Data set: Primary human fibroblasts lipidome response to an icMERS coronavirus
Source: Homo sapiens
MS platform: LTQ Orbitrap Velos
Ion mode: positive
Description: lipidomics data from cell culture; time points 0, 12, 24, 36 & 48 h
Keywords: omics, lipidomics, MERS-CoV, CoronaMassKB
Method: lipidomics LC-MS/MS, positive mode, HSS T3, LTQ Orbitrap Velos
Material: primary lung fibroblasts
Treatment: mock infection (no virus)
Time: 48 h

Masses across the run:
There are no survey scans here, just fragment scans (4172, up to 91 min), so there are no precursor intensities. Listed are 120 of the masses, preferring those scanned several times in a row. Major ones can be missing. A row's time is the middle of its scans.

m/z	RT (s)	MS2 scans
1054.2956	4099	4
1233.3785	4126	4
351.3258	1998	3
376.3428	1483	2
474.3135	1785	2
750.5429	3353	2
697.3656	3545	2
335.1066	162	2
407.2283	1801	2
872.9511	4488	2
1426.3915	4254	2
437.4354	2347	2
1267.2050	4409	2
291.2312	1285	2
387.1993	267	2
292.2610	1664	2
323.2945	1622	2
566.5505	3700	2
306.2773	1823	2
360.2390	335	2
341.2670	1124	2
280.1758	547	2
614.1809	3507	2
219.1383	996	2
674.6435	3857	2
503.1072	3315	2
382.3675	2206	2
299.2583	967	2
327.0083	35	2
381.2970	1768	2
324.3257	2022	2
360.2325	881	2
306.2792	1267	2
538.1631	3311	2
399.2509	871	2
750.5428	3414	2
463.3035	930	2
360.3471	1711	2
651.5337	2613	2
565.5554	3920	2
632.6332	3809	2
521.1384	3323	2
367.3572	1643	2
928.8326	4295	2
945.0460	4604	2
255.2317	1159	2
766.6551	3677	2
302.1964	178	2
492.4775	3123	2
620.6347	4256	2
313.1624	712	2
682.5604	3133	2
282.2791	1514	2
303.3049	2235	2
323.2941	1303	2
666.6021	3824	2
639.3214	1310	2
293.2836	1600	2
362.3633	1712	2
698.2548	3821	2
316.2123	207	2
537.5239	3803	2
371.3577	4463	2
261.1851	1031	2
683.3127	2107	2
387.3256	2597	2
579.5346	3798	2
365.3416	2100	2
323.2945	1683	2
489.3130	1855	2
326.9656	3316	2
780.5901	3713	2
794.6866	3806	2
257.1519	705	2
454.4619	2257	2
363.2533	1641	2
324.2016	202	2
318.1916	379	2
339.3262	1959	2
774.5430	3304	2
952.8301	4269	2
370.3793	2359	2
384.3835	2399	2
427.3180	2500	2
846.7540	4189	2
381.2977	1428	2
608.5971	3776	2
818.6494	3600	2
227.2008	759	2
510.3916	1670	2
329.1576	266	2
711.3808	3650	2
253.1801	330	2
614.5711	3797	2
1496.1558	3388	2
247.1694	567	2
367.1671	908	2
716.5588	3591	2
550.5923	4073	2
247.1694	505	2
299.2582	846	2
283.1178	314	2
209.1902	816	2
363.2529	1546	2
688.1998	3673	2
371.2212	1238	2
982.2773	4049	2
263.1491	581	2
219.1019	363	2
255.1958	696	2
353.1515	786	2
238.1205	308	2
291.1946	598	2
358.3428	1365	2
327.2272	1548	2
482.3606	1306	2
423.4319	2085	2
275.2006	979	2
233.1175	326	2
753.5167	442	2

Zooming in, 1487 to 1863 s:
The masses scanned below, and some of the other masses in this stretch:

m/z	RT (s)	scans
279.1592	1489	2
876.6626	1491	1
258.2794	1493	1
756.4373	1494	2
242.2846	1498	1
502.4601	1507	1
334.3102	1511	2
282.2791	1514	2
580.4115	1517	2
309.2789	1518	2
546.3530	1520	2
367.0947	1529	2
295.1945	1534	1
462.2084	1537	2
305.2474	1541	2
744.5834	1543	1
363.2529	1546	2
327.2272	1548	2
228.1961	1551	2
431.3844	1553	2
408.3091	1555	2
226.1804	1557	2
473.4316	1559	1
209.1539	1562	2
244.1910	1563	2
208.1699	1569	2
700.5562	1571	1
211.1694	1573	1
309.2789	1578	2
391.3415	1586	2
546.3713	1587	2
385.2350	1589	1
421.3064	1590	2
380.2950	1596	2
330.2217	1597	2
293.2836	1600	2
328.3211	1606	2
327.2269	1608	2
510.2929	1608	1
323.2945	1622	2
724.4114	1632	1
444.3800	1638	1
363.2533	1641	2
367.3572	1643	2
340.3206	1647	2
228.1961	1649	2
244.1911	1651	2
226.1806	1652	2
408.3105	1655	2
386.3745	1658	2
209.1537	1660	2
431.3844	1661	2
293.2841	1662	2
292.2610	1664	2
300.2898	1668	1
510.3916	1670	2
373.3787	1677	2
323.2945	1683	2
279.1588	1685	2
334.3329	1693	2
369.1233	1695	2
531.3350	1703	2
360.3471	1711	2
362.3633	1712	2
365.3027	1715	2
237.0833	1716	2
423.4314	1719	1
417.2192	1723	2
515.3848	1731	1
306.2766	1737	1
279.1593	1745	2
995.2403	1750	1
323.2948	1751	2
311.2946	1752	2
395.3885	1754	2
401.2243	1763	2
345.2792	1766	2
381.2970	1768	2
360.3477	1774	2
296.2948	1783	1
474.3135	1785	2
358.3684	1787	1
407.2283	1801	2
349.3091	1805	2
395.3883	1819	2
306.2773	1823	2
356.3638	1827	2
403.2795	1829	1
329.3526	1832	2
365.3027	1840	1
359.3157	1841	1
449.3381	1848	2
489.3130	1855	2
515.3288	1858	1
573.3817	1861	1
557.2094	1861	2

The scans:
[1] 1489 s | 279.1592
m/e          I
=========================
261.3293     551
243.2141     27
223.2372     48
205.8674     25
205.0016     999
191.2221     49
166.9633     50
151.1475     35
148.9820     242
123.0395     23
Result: Composition C16H23O4+; not identified further. A better scan would help confirm this. Much of the strong signal is not assigned to this ion.

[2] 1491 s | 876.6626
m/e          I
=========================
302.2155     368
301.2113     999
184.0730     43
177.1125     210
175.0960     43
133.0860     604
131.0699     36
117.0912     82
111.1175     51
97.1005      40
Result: Tentative composition C44H94NO15+. A better scan would help confirm this. Much of the strong signal is not assigned to this ion.

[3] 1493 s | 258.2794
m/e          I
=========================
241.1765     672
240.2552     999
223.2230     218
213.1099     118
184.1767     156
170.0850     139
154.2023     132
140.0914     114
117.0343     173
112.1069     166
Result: Composition C16H36NO+; not identified further. A better scan would help confirm this. Much of the strong signal is not assigned to this ion.

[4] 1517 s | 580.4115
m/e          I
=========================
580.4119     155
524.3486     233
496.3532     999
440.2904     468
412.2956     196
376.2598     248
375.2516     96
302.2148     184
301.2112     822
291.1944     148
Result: Tentative composition C35H54N3O4+.
Annotated peaks:
580.4119: C35H54N3O4+ precursor
524.3486: C31H46N3O4+ loss of C4H8
496.3532: C30H46N3O3+ loss of C5H8O
440.2904: C26H38N3O3+
412.2956: C25H38N3O2+
376.2598: C21H34N3O3+
301.2112: C15H29N2O4+

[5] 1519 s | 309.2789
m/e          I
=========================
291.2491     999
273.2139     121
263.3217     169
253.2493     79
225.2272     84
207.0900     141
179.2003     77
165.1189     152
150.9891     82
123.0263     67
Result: Tentative composition C20H37O2+. Much of the strong signal is not assigned to this ion.

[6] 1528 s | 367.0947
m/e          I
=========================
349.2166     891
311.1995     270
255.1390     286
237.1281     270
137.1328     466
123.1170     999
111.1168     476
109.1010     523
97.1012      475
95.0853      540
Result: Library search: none. Formula: undetermined. Low-mass fragments fit 137.1328 C10H17+, 123.1170 C9H15+, 111.1168 C8H15+, 109.1010 C8H13+, 97.1012 C7H13+, 95.0853 C7H11+.

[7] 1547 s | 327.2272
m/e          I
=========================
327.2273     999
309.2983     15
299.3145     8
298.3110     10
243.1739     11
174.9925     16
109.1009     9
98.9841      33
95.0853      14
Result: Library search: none. Formula: undetermined. Low-mass fragments fit 109.1009 C8H13+, 95.0853 C7H11+.

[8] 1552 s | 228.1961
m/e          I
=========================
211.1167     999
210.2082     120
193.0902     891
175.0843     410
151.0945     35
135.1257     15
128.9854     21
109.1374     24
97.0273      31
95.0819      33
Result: Tentative composition C13H26NO2+. A better scan would help confirm this. Much of the strong signal is not assigned to this ion.

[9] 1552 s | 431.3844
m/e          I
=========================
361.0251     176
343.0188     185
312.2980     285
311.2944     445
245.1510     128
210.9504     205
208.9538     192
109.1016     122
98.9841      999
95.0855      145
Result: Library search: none. Formula: undetermined. Low-mass fragments fit 109.1016 C8H13+, 95.0855 C7H11+.

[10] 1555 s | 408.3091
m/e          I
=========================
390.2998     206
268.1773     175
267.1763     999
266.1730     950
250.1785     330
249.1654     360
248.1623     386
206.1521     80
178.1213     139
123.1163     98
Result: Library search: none. Formula: undetermined. Losses from the precursor: H2O to 390.2998. Low-mass fragments fit 123.1163 C9H15+.

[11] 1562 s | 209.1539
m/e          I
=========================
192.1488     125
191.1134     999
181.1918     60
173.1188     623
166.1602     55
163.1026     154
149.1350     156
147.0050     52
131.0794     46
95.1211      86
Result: Tentative composition C13H21O2+. A better scan would help confirm this. Much of the strong signal is not assigned to this ion.

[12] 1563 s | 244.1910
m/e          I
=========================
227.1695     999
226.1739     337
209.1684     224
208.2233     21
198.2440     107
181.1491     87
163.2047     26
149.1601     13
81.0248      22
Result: Tentative composition C13H26NO3+. Much of the strong signal is not assigned to this ion.

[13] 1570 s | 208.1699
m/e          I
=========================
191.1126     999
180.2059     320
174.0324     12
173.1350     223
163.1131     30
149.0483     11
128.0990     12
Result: Composition C13H22NO+; not identified further. A better scan would help confirm this. Much of the strong signal is not assigned to this ion.

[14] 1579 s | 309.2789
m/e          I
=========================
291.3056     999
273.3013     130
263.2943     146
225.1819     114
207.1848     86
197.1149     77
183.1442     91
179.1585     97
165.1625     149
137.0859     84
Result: Composition C20H37O2+; not identified further. A better scan would help confirm this. Much of the strong signal is not assigned to this ion.

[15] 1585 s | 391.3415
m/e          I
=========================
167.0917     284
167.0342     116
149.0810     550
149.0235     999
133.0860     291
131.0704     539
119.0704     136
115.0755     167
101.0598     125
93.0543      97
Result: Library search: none. Formula: undetermined. Low-mass fragments fit 133.0860 C6H13O3+, 131.0704 C6H11O3+, 119.0704 C5H11O3+, 115.0755 C6H11O2+, 101.0598 C5H9O2+, 93.0543 C3H9O3+.

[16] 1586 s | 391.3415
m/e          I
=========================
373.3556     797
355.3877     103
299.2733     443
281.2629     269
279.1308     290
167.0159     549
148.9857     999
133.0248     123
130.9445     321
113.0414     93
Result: Composition C22H47O5+; not identified further. A better scan would help confirm this. Much of the strong signal is not assigned to this ion.

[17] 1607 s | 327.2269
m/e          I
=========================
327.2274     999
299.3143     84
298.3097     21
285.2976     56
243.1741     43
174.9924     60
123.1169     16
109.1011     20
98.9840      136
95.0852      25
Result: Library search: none. Formula: undetermined. Low-mass fragments fit 123.1169 C9H15+, 109.1011 C8H13+, 95.0852 C7H11+.

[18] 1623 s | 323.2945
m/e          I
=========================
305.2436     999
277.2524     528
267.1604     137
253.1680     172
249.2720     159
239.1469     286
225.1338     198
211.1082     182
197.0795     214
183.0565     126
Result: Composition C21H39O2+; not identified further. A better scan would help confirm this. Much of the strong signal is not assigned to this ion.

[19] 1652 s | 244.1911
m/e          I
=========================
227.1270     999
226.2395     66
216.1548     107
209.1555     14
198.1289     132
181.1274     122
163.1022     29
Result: Composition C13H26NO3+; not identified further. A better scan would help confirm this. Much of the strong signal is not assigned to this ion.

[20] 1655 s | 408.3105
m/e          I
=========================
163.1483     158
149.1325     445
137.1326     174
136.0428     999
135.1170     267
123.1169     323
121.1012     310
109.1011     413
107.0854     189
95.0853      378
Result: Tentative composition C24H42NO4+. A better scan would help confirm this.
Annotated peaks:
163.1483: C12H19+
149.1325: C11H17+
137.1326: C10H17+
135.1170: C10H15+
123.1169: C9H15+
121.1012: C9H13+
109.1011: C8H13+
107.0854: C8H11+
95.0853: C7H11+

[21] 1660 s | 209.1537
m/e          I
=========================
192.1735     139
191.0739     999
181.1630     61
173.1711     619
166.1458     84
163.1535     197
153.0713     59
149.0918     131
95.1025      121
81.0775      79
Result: Composition C13H21O2+; not identified further. A better scan would help confirm this. Much of the strong signal is not assigned to this ion.

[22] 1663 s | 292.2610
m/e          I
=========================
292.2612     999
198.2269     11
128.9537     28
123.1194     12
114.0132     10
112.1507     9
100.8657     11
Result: Tentative composition C17H35NNaO+. Another ion of the same compound would help confirm this.

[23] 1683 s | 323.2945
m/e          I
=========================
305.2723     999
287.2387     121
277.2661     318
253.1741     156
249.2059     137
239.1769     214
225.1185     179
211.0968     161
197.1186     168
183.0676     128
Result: Composition C21H39O2+; not identified further. A better scan would help confirm this. Much of the strong signal is not assigned to this ion.

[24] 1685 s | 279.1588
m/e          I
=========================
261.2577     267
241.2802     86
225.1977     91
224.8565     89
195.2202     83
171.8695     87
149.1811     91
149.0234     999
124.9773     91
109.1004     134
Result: Likely formula C16H22O4 ([M+H]+, ion C16H23O4+).
Structure candidates for C16H22O4 [M+H]+, most likely first:
19% Dibutyl phthalate, CCCCOC(=O)c1ccccc1C(=O)OCCCC
5% Octyl hydrogen phthalate, CCCCCCCCOC(=O)c1ccccc1C(=O)O
4% Diisobutyl phthalate, CC(C)COC(=O)c1ccccc1C(=O)OCC(C)C
72% none of these
Annotated peaks:
149.0234: C8H5O3+
109.1004: C8H13+

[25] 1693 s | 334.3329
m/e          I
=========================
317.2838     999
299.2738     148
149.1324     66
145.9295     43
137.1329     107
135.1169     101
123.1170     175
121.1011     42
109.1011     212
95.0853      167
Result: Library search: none. Formula: undetermined. Low-mass fragments fit 123.1170 C9H15+, 109.1011 C8H13+, 95.0853 C7H11+.

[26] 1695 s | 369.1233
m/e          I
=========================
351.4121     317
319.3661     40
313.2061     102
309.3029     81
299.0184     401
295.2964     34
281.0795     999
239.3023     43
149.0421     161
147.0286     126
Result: Likely siloxane background ion. A better scan would help confirm this.

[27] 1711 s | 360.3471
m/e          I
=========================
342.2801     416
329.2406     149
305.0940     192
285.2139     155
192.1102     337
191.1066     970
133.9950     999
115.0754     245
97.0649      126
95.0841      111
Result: Tentative composition C21H46NO3+. A better scan would help confirm this.

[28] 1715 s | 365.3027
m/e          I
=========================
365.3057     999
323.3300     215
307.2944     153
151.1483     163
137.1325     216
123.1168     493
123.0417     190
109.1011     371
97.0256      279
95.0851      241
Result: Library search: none. Formula candidates: C21H42NaO3+ 0.10. Low-mass fragments fit 151.1483 C11H19+, 137.1325 C10H17+, 123.1168 C9H15+, 109.1011 C8H13+, 95.0851 C7H11+.

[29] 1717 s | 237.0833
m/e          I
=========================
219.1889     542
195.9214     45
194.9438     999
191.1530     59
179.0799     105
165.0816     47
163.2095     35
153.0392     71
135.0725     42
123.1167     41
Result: Likely inorganic or metal-containing ion. A better scan would help confirm this.

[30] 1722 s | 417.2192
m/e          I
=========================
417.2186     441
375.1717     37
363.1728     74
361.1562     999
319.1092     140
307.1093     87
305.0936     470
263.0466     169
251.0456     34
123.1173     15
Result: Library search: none. Formula candidates: C24H34O4P+ 0.80. Top candidate: [M+H]+ of C24H33O4P. If C24H34O4P+: peaks explained: 363.1728 C20H28O4P+, 361.1562 C20H26O4P+, 319.1092 C17H20O4P+, 307.1093 C16H20O4P+, 305.0936 C16H18O4P+, 263.0466 C13H12O4P+. Losses from the precursor: C4H8 to 361.1562.

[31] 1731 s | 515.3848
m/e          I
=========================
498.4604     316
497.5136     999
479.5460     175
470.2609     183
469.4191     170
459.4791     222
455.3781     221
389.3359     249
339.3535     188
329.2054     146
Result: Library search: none. Formula: undetermined. Losses from the precursor: C6H8O6 to 339.3535.

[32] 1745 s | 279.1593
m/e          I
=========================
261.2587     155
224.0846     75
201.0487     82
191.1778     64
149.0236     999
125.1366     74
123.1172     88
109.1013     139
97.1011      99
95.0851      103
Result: Likely formula C16H22O4 ([M+H]+, ion C16H23O4+).
Annotated peaks:
149.0236: C8H5O3+
123.1172: C9H15+
109.1013: C8H13+
97.1011: C7H13+
95.0851: C7H11+

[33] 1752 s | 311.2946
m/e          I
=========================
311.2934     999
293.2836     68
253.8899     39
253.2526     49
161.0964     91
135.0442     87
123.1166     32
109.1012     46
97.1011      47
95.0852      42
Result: Likely formula C20H38O2 ([M+H]+, ion C20H39O2+).
Annotated peaks:
311.2934: C20H39O2+ precursor
293.2836: C20H37O+ loss of H2O
253.2526: C17H33O+ loss of C3H6O
123.1166: C9H15+
109.1012: C8H13+
97.1011: C7H13+
95.0852: C7H11+

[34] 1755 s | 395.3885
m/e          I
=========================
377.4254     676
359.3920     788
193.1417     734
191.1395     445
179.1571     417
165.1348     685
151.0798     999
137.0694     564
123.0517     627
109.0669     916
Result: Composition C26H51O2+; not identified further. A better scan would help confirm this. Much of the strong signal is not assigned to this ion.

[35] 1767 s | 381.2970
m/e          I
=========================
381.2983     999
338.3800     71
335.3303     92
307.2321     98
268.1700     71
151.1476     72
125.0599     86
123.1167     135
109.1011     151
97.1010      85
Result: Tentative composition C21H42NaO4+.
Annotated peaks:
381.2983: C21H42NaO4+ precursor
151.1476: C11H19+
125.0599: C7H9O2+
123.1167: C9H15+
109.1011: C8H13+
97.1010: C7H13+

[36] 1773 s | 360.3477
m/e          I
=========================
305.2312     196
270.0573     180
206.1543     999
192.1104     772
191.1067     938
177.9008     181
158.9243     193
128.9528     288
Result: Tentative composition C21H46NO3+. A better scan would help confirm this.

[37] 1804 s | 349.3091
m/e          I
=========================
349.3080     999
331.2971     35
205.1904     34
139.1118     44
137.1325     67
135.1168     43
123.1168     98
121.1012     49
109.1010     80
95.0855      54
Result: Probably FA 23:3, C23H40O2, as [M+H]+.
Annotated peaks:
349.3080: C23H41O2+ precursor
139.1118: C9H15O+
137.1325: C10H17+
135.1168: C10H15+
123.1168: C9H15+
121.1012: C9H13+
109.1010: C8H13+
95.0855: C7H11+

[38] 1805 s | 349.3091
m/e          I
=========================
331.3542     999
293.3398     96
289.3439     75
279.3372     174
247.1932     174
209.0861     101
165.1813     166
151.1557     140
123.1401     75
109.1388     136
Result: Composition C23H41O2+; not identified further. A better scan would help confirm this. Much of the strong signal is not assigned to this ion.

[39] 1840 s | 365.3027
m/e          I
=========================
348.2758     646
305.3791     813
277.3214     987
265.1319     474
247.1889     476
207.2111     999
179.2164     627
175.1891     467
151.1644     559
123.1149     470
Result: Tentative composition C23H41O3+. A better scan would help confirm this. Much of the strong signal is not assigned to this ion.

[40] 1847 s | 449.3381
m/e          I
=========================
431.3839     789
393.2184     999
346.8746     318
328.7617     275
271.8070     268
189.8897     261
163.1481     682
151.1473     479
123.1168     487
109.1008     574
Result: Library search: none. Formula: undetermined. Low-mass fragments fit 163.1481 C12H19+, 151.1473 C11H19+, 123.1168 C9H15+, 109.1008 C8H13+.

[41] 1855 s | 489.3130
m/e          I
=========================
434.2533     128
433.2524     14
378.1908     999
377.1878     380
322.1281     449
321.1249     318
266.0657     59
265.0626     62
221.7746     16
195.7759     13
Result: Composition C29H46O4P+; not identified further. A better scan would help confirm this. Much of the strong signal is not assigned to this ion.

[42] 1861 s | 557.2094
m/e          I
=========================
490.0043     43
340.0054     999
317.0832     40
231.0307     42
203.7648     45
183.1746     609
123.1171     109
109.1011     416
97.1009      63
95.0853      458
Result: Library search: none. Formula candidates: C23H33N4O12+ 0.13. Low-mass fragments fit 123.1171 C9H15+, 109.1011 C8H13+, 97.1009 C7H13+, 95.0853 C7H11+.

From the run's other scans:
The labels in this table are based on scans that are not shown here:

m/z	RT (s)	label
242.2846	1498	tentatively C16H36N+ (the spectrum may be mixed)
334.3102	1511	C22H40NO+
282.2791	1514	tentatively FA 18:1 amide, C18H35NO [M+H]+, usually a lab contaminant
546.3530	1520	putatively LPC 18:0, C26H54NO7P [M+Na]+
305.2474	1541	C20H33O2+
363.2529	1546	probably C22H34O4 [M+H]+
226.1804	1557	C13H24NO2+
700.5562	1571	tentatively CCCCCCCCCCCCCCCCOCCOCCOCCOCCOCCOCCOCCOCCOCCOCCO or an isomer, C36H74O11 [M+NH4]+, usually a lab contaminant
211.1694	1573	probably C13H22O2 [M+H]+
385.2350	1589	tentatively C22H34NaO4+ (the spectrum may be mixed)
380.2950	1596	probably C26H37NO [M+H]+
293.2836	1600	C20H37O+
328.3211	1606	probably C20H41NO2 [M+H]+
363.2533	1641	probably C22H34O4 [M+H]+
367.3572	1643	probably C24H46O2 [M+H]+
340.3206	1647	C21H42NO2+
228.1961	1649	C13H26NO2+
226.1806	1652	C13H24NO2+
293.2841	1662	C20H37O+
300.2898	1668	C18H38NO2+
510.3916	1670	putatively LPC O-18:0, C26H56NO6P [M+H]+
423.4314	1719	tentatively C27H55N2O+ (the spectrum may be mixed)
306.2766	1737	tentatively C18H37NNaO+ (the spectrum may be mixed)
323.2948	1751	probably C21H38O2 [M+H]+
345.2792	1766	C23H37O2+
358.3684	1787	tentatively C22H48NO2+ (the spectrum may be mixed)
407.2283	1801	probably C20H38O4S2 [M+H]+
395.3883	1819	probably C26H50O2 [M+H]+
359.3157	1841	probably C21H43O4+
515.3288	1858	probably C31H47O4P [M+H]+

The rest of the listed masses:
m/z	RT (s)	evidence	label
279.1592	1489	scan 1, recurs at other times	probably C16H23O4+ (the spectrum may be mixed) (perhaps background, or a peak's tail)
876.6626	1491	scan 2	tentatively C44H94NO15+ (the spectrum may be mixed)
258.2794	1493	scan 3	probably C16H36NO+ (the spectrum may be mixed)
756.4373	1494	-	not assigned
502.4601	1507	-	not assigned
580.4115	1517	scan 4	tentatively C35H54N3O4+
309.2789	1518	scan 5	tentatively C20H37O2+ (the spectrum may be mixed)
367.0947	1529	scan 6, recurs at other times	not assigned (perhaps background, or a peak's tail)
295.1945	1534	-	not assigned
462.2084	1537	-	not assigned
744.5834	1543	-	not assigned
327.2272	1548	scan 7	not assigned
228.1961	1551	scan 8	tentatively C13H26NO2+ (the spectrum may be mixed)
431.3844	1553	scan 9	not assigned
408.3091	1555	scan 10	not assigned
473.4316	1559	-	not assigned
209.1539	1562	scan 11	tentatively C13H21O2+ (the spectrum may be mixed)
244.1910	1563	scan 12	tentatively C13H26NO3+ (the spectrum may be mixed)
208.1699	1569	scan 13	probably C13H22NO+ (the spectrum may be mixed)
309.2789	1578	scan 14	probably C20H37O2+ (the spectrum may be mixed)
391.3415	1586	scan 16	probably C22H47O5+ (the spectrum may be mixed)
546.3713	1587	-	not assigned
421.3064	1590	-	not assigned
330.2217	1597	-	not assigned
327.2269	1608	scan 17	not assigned
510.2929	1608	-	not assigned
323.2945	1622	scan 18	probably C21H39O2+ (the spectrum may be mixed)
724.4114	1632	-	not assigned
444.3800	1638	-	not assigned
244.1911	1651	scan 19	probably C13H26NO3+ (the spectrum may be mixed)
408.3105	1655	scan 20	tentatively C24H42NO4+
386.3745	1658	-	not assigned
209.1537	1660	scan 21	probably C13H21O2+ (the spectrum may be mixed)
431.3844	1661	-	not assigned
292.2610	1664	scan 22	tentatively C17H35NNaO+
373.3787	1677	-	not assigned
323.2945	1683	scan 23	probably C21H39O2+ (the spectrum may be mixed)
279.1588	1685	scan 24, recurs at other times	probably C16H22O4 [M+H]+ (perhaps background, or a peak's tail)
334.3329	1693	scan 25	not assigned
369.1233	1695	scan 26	probably a siloxane background ion
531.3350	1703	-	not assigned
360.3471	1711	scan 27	tentatively C21H46NO3+
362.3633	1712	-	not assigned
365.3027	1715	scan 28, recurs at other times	not assigned (perhaps background, or a peak's tail)
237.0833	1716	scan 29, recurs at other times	probably an inorganic or metal-containing ion (perhaps background, or a peak's tail)
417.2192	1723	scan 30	not assigned
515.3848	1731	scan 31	not assigned
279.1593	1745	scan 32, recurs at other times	probably C16H22O4 [M+H]+ (perhaps background, or a peak's tail)
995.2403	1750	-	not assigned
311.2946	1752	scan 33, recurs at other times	probably C20H38O2 [M+H]+ (perhaps background, or a peak's tail)
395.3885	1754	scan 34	probably C26H51O2+ (the spectrum may be mixed)
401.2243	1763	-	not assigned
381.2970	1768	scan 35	tentatively C21H42NaO4+
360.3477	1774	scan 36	tentatively C21H46NO3+
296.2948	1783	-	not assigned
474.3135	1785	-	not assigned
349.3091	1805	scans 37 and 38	likely FA 23:3, C23H40O2 [M+H]+
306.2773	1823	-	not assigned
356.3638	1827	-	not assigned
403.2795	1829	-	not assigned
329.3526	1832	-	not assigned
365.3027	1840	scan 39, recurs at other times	tentatively C23H41O3+ (the spectrum may be mixed) (perhaps background, or a peak's tail)
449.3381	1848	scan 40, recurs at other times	not assigned (perhaps background, or a peak's tail)
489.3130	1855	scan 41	probably C29H46O4P+ (the spectrum may be mixed)
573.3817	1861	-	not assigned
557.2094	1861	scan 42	not assigned